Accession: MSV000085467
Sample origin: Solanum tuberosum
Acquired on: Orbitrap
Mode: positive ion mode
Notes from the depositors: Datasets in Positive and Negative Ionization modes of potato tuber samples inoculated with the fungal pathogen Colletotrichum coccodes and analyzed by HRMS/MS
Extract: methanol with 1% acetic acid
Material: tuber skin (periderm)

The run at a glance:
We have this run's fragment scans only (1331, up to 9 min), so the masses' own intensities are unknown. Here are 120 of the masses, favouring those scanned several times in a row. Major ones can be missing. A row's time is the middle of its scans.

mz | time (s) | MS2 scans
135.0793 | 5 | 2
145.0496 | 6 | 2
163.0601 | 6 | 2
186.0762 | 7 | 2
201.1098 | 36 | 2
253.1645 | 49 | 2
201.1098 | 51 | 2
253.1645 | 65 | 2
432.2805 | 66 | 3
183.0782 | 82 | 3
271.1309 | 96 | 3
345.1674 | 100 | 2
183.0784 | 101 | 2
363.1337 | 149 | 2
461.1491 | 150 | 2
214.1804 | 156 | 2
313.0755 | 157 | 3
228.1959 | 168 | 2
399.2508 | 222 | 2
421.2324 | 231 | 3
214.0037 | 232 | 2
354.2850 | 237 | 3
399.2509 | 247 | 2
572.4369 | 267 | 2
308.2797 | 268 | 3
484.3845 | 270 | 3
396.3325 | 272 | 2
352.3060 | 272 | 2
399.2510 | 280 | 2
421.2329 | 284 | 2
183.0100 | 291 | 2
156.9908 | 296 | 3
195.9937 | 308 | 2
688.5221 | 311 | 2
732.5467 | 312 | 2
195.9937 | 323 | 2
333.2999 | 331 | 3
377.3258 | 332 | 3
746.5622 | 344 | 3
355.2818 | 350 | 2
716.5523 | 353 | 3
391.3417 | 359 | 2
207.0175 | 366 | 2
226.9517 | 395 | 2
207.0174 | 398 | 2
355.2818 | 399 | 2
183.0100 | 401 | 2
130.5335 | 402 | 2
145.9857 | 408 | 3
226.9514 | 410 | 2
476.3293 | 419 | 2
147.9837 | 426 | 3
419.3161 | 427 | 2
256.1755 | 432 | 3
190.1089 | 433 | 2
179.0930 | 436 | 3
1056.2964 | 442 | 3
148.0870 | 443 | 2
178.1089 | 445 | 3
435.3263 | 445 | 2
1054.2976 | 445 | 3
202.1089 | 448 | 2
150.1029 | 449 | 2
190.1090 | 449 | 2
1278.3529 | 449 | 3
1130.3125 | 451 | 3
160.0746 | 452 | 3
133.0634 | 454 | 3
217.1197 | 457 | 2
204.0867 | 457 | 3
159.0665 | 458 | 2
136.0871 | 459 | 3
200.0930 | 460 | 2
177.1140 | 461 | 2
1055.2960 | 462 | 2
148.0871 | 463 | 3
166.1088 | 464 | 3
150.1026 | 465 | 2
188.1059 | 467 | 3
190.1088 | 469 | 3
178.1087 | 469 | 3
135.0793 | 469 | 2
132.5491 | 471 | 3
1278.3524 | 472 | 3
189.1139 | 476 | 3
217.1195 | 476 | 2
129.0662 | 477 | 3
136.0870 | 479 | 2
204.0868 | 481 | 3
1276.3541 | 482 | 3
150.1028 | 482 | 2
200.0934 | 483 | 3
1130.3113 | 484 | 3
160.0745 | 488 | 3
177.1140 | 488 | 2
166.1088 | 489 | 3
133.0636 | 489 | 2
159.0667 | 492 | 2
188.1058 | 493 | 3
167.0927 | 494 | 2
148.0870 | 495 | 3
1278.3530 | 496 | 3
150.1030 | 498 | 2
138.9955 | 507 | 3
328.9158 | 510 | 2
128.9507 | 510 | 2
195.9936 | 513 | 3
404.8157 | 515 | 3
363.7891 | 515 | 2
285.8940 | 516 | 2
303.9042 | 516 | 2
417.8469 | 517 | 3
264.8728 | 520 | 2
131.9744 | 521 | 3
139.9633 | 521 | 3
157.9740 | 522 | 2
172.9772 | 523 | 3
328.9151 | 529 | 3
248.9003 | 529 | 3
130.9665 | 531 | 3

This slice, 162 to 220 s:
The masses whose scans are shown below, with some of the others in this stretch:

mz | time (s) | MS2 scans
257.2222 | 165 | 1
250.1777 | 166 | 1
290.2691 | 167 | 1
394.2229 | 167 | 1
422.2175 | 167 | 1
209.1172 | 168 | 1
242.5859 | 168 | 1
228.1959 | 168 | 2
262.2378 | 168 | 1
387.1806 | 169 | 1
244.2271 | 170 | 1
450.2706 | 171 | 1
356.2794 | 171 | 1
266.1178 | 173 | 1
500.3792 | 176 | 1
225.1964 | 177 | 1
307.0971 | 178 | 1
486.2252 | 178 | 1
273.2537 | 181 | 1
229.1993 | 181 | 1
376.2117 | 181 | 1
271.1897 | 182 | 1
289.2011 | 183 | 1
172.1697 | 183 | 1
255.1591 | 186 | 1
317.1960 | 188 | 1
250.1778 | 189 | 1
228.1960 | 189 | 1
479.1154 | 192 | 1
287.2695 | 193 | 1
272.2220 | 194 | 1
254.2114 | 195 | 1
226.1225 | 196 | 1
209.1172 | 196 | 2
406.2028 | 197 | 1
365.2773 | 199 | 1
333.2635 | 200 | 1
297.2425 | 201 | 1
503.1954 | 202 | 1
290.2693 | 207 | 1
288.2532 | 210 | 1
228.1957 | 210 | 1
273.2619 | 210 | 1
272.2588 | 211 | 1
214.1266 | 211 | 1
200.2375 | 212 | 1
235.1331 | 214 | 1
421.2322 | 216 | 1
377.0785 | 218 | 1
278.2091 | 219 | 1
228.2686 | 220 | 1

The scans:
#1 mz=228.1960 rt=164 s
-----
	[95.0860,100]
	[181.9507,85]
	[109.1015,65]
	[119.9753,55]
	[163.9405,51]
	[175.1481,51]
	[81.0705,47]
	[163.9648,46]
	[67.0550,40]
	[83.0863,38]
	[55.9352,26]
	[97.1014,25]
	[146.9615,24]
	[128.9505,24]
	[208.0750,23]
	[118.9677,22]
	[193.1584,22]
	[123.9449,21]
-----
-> Composition C13H26NO2+; not identified further.

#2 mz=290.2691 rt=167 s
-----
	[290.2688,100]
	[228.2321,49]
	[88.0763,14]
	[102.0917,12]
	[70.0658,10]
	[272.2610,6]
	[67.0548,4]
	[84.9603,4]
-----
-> Ion C16H36NO3+, likely [M+H]+ of C16H35NO3; structure open.

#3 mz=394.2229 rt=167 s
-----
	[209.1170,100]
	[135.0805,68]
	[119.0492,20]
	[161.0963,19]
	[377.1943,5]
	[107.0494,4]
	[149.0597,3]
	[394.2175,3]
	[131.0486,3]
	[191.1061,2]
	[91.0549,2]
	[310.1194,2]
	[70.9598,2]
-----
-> C21H28O6, seen as [M+NH4]+; assigned to Bisphenol A bis(2,3-dihydroxypropyl) ether, CC(C)(c1ccc(OCC(O)CO)cc1)c1ccc(OCC(O)CO)cc1. Class: Benzene and substituted derivatives.
Candidates for C21H28O6 [M+NH4]+, with the chance of each:
91% Bisphenol A bis(2,3-dihydroxypropyl) ether, CC(C)(c1ccc(OCC(O)CO)cc1)c1ccc(OCC(O)CO)cc1
9% not listed
Peak assignments:
161.0963 C11H13O+
135.0805 C9H11O+
119.0492 C8H7O+

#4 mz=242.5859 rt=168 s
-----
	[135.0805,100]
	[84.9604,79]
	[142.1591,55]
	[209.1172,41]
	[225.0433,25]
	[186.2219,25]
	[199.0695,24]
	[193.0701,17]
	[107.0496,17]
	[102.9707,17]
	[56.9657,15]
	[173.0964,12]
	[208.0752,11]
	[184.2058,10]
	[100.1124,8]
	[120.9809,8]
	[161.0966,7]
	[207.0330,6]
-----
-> No confident formula. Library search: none.

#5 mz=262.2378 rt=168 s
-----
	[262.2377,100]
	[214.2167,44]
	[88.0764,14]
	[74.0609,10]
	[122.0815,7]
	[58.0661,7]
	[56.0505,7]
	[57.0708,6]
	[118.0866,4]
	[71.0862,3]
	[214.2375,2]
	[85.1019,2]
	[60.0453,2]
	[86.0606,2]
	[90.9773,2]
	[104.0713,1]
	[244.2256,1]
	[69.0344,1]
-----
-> Tentatively N,N-bis(2-hydroxyethyl)decan-1-amine oxide, CCCCCCCCCC[N+]([O-])(CCO)CCO or a related isomer (C14H31NO3, [M+H]+).
Peak assignments:
262.2377 precursor
214.2167 C13H28NO+
122.0815 C4H12NO3+
118.0866 C5H12NO2+
88.0764 C4H10NO+
85.1019 C6H13+
74.0609 C3H8NO+
71.0862 C5H11+
60.0453 C2H6NO+
58.0661 C3H8N+
57.0708 C4H9+
56.0505 C3H6N+

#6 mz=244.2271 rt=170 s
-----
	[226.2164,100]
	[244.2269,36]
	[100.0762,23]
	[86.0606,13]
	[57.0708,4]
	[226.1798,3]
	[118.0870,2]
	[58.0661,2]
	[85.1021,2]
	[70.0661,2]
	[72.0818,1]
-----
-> Ion C14H30NO2+, likely [M+H]+ of C14H29NO2; structure open.

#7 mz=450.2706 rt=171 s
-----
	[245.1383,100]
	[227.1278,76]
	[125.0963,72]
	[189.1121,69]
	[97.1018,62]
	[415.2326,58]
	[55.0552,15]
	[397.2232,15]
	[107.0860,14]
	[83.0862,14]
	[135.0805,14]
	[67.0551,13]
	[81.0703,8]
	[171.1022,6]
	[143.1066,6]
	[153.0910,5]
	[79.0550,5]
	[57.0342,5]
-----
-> Composition C21H40NO9+; not identified further. Class: Glycerolipids.
Peak assignments:
397.2232 C21H33O7+
227.1278 C12H19O4+
189.1121 C9H17O4+
171.1022 C9H15O3+
153.0910 C9H13O2+
143.1066 C8H15O2+
135.0805 C9H11O+
125.0963 C8H13O+
107.0860 C8H11+
97.1018 C7H13+
83.0862 C6H11+
81.0703 C6H9+
79.0550 C6H7+
67.0551 C5H7+
57.0342 C3H5O+
55.0552 C4H7+

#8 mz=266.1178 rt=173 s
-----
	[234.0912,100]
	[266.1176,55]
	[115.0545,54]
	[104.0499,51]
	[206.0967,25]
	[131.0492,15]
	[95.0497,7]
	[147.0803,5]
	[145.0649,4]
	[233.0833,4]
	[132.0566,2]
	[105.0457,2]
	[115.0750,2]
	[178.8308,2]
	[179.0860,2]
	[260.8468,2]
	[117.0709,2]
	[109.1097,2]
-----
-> Composition C17H16NO2+; not identified further.
Peak assignments:
266.1176 precursor
206.0967 C15H12N+
147.0803 C10H11O+
145.0649 C10H9O+
131.0492 C9H7O+
115.0545 C9H7+
104.0499 C7H6N+
95.0497 C6H7O+

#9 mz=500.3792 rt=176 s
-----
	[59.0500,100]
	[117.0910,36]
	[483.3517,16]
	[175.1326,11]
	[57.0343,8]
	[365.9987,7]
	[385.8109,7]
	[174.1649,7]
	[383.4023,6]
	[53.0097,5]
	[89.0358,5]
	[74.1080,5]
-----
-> Ion formula probably C24H54NO9+. The call may need more than this one scan.
Candidates for C24H50O9 [M+NH4]+, with the chance of each:
38% PPG (8), CC(O)COC(C)COC(C)COC(C)COC(C)COC(C)COC(C)COC(C)CO
62% not listed
Peak assignments:
117.0910 C6H13O2+
59.0500 C3H7O+
57.0343 C3H5O+

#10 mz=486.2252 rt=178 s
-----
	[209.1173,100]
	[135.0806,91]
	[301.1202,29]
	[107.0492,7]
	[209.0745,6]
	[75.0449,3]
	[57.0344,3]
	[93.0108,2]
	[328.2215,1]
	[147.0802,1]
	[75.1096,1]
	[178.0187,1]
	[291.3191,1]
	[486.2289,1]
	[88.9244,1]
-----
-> Ion formula probably C24H37ClNO7+.
Peak assignments:
486.2289 precursor
209.1173 C12H17O3+
209.0745 C12H14ClO+
135.0806 C9H11O+
107.0492 C7H7O+

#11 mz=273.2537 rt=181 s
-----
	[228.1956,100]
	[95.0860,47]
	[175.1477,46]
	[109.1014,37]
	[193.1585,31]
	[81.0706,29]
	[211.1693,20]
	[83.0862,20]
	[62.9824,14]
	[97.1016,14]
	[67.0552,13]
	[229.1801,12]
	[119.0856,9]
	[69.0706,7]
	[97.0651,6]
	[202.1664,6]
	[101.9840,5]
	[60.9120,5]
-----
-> Mass differences fit C2H7N to 228.1956. Small ions: 109.1014 C8H13+, 97.1016 C7H13+, 95.0860 C7H11+, 83.0862 C6H11+, 69.0706 C5H9+. No confident formula. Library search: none.

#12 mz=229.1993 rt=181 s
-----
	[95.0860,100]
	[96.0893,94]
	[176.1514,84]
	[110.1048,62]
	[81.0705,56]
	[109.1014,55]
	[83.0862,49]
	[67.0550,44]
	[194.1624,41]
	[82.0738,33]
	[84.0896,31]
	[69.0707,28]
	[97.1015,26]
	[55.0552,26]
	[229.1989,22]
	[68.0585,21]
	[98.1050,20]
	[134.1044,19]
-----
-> Composition C13H26NO2+; not identified further. What was isolated is the M+1 isotope of that ion.

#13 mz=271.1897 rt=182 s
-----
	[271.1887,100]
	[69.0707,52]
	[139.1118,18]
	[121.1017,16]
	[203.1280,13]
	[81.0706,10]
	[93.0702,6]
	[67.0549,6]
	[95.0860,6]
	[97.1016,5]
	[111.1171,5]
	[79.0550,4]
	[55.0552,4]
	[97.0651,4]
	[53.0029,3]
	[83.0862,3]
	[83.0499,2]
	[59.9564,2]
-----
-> Mass differences fit C5H8 to 203.1280. Small ions: 121.1017 C9H13+, 111.1171 C8H15+, 97.1016 C7H13+, 97.0651 C6H9O+, 95.0860 C7H11+, 93.0702 C7H9+, 83.0862 C6H11+, 81.0706 C6H9+, 79.0550 C6H7+, 69.0707 C5H9+, 67.0549 C5H7+. Formula candidates: C15H27O4+, score 0.47. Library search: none.

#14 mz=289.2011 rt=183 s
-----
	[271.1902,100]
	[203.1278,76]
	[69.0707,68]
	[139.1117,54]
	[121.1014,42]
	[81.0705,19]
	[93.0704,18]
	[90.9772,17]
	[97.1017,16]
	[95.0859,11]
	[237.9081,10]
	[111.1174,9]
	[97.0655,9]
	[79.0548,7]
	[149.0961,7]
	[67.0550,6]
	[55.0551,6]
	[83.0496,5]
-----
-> Composition C15H29O5+; not identified further.
Peak assignments:
203.1278 C10H19O4+
149.0961 C10H13O+
139.1117 C9H15O+
121.1014 C9H13+
111.1174 C8H15+
97.1017 C7H13+
97.0655 C6H9O+
95.0859 C7H11+
93.0704 C7H9+
83.0496 C5H7O+
81.0705 C6H9+
79.0548 C6H7+
69.0707 C5H9+
67.0550 C5H7+
55.0551 C4H7+

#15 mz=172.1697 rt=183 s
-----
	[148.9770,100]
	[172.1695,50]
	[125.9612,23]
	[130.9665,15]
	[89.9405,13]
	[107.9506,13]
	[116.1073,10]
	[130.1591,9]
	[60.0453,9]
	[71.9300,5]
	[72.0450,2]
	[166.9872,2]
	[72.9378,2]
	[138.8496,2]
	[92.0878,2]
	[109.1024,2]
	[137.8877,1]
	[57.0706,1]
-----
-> Ion formula probably C10H22NO+. Much of the strong signal is not assigned to this ion.

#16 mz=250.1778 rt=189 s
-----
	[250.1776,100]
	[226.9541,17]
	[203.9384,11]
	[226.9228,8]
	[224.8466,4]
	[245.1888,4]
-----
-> Composition C13H25NNaO2+; not identified further. Another ion of the same compound would help confirm this.

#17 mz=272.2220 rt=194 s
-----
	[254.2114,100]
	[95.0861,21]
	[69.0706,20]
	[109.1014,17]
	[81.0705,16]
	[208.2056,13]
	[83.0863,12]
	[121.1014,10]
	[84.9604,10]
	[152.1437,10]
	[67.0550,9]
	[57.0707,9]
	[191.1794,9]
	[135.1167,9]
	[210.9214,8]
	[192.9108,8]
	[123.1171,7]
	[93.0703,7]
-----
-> Composition C15H30NO3+; not identified further.

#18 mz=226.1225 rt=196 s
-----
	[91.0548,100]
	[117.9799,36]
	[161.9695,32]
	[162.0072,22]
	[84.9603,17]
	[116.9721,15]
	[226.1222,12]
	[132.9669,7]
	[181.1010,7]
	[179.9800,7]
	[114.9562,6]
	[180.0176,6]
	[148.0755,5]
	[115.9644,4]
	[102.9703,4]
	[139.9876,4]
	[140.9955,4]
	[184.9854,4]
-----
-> Composition C15H16NO+; not identified further. Much of the strong signal is not assigned to this ion.

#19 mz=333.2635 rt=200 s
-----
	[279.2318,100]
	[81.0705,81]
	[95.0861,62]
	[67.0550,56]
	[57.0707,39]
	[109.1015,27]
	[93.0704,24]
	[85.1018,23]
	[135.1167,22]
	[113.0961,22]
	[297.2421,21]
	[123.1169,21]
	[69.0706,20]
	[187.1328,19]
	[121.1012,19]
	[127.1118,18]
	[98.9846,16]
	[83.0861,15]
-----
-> Ion C18H37O5+, likely [M+H]+ of C18H36O5; structure open. Class: Fatty Acyls.
Candidates for C18H36O5 [M+H]+, with the chance of each:
5% CCCCCC(O)C(O)CC(O)CCCCCCCCC(=O)O (in silico)
4% 9,10,13-trihydroxystearic acid, CCCCCC(O)CCC(O)C(O)CCCCCCCC(=O)O
3% 9,12,13-trihydroxyoctadecanoic acid, CCCCCC(O)C(O)CCC(O)CCCCCCCC(=O)O (in silico)
88% not listed
Peak assignments:
187.1328 C10H19O3+
135.1167 C10H15+
127.1118 C8H15O+
123.1169 C9H15+
121.1012 C9H13+
113.0961 C7H13O+
109.1015 C8H13+
95.0861 C7H11+
93.0704 C7H9+
85.1018 C6H13+
83.0861 C6H11+
81.0705 C6H9+
69.0706 C5H9+
67.0550 C5H7+
57.0707 C4H9+

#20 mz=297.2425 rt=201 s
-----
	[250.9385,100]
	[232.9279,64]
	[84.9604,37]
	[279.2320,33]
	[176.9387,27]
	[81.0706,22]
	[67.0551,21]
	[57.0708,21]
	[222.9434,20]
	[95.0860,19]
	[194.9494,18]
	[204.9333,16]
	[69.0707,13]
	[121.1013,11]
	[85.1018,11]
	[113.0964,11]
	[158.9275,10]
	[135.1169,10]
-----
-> Elutes with scan 19, and together they fit one molecule, C18H36O5, as [M+H]+ there and [M+H-2H2O]+ here. The ion is then C18H33O3+.

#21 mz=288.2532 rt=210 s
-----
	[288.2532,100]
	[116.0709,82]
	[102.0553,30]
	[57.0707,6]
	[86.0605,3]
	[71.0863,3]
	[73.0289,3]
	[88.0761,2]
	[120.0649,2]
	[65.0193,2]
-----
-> [M+H]+ of C16H33NO3; probably 2-(dodecylamino)-3-hydroxybutanoic acid, CCCCCCCCCCCCNC(C(=O)O)C(C)O or a near isomer.
Candidates for C16H33NO3 [M+H]+, with the chance of each:
34% 2-(dodecylamino)-3-hydroxybutanoic acid, CCCCCCCCCCCCNC(C(=O)O)C(C)O
6% 3-[2-hydroxydodecyl(methyl)amino]propanoic acid, CCCCCCCCCCC(O)CN(C)CCC(=O)O
60% not listed
Peak assignments:
288.2532 precursor
116.0709 C5H10NO2+
102.0553 C4H8NO2+
86.0605 C4H8NO+
57.0707 C4H9+

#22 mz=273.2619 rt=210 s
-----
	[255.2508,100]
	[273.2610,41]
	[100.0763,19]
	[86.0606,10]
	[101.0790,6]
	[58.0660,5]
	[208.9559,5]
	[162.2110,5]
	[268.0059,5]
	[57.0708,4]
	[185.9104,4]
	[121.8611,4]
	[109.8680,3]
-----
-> Composition C16H34NO2+; not identified further. What was isolated is the M+1 isotope of that ion.

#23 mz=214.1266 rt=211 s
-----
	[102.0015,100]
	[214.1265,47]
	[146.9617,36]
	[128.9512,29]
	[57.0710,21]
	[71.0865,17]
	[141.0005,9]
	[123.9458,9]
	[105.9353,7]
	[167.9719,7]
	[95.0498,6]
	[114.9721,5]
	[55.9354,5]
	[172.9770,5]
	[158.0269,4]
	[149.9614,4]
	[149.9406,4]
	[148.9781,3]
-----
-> Tentatively Octhilinone, CCCCCCCCn1sccc1=O or a related isomer (C11H19NOS, [M+H]+).
Candidates for C11H19NOS [M+H]+, with the chance of each:
47% Octhilinone, CCCCCCCCn1sccc1=O
53% not listed
Peak assignments:
214.1265 precursor
102.0015 C3H4NOS+
95.0498 C6H7O+
71.0865 C5H11+
57.0710 C4H9+

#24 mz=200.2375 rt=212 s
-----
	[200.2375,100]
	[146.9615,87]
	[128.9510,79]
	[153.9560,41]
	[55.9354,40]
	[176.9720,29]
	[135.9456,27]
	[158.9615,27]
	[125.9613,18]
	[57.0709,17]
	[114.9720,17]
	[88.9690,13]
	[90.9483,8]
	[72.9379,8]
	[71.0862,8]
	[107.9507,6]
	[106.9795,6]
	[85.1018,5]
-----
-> Ion formula probably C13H30N+. The call may need more than this one scan. Much of the strong signal is not assigned to this ion.

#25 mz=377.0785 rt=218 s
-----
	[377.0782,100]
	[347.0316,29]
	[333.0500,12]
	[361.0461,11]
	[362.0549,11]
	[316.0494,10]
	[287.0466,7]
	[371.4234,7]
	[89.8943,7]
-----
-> Ion C19H18ClO6+, likely [M+H]+ of C19H17ClO6; structure open.

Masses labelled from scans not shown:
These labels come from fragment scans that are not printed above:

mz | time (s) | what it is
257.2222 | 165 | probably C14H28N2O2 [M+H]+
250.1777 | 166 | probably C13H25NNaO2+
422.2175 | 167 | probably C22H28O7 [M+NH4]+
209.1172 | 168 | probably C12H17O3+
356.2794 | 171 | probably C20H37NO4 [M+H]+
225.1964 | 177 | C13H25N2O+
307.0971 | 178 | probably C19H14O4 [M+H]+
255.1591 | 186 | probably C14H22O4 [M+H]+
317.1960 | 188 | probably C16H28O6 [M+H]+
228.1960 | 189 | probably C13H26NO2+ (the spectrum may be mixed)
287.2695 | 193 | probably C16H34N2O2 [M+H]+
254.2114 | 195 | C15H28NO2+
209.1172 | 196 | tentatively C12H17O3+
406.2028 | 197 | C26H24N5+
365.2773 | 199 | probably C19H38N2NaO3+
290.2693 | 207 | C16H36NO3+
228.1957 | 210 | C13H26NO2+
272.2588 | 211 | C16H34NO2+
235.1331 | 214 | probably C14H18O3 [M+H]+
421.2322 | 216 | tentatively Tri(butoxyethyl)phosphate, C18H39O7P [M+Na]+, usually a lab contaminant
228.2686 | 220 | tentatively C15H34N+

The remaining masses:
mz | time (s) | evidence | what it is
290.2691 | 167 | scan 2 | probably C16H35NO3 [M+H]+
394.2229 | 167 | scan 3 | Bisphenol A bis(2,3-dihydroxypropyl) ether, C21H28O6 [M+NH4]+, usually a lab contaminant
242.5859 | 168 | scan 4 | unknown
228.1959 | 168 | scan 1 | probably C13H26NO2+
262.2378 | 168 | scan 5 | tentatively N,N-bis(2-hydroxyethyl)decan-1-amine oxide or an isomer, C14H31NO3 [M+H]+, usually a lab contaminant
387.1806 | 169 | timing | probably [M+H-H2O]+ of the molecule that gives 422.2175 (C22H28O7)
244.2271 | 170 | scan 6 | probably C14H29NO2 [M+H]+
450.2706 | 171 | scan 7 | C21H40NO9+
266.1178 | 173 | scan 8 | C17H16NO2+
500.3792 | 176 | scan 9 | tentatively C24H54NO9+
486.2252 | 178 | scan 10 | tentatively C24H37ClNO7+
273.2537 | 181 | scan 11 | unknown
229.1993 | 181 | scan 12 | perhaps an isotope peak of C13H26NO2+
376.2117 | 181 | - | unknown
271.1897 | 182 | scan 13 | unknown
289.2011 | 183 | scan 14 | C15H29O5+
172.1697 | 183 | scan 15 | tentatively C10H22NO+ (the spectrum may be mixed)
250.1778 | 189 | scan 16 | probably C13H25NNaO2+
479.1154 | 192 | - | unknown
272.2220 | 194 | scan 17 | probably C15H30NO3+
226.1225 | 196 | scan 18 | probably C15H16NO+ (the spectrum may be mixed)
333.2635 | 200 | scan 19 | probably C18H36O5 [M+H]+
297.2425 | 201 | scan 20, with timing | probably [M+H-2H2O]+ of the molecule that gives 333.2635 (C18H36O5)
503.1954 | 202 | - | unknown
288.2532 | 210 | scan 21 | likely 2-(dodecylamino)-3-hydroxybutanoic acid or an isomer, C16H33NO3 [M+H]+
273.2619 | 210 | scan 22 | perhaps an isotope peak of C16H34NO2+
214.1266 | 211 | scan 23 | tentatively Octhilinone or an isomer, C11H19NOS [M+H]+, usually a lab contaminant
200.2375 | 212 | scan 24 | tentatively C13H30N+ (the spectrum may be mixed)
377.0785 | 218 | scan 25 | probably C19H17ClO6 [M+H]+
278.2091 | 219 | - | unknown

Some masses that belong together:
- At 167 s, 2 masses probably come from one molecule, C22H28O7: 422.2175 [M+NH4]+ and 387.1806 [M+H-H2O]+.
- At 200 s, 2 masses probably come from one molecule, C18H36O5: 333.2635 [M+H]+ and 297.2425 [M+H-2H2O]+.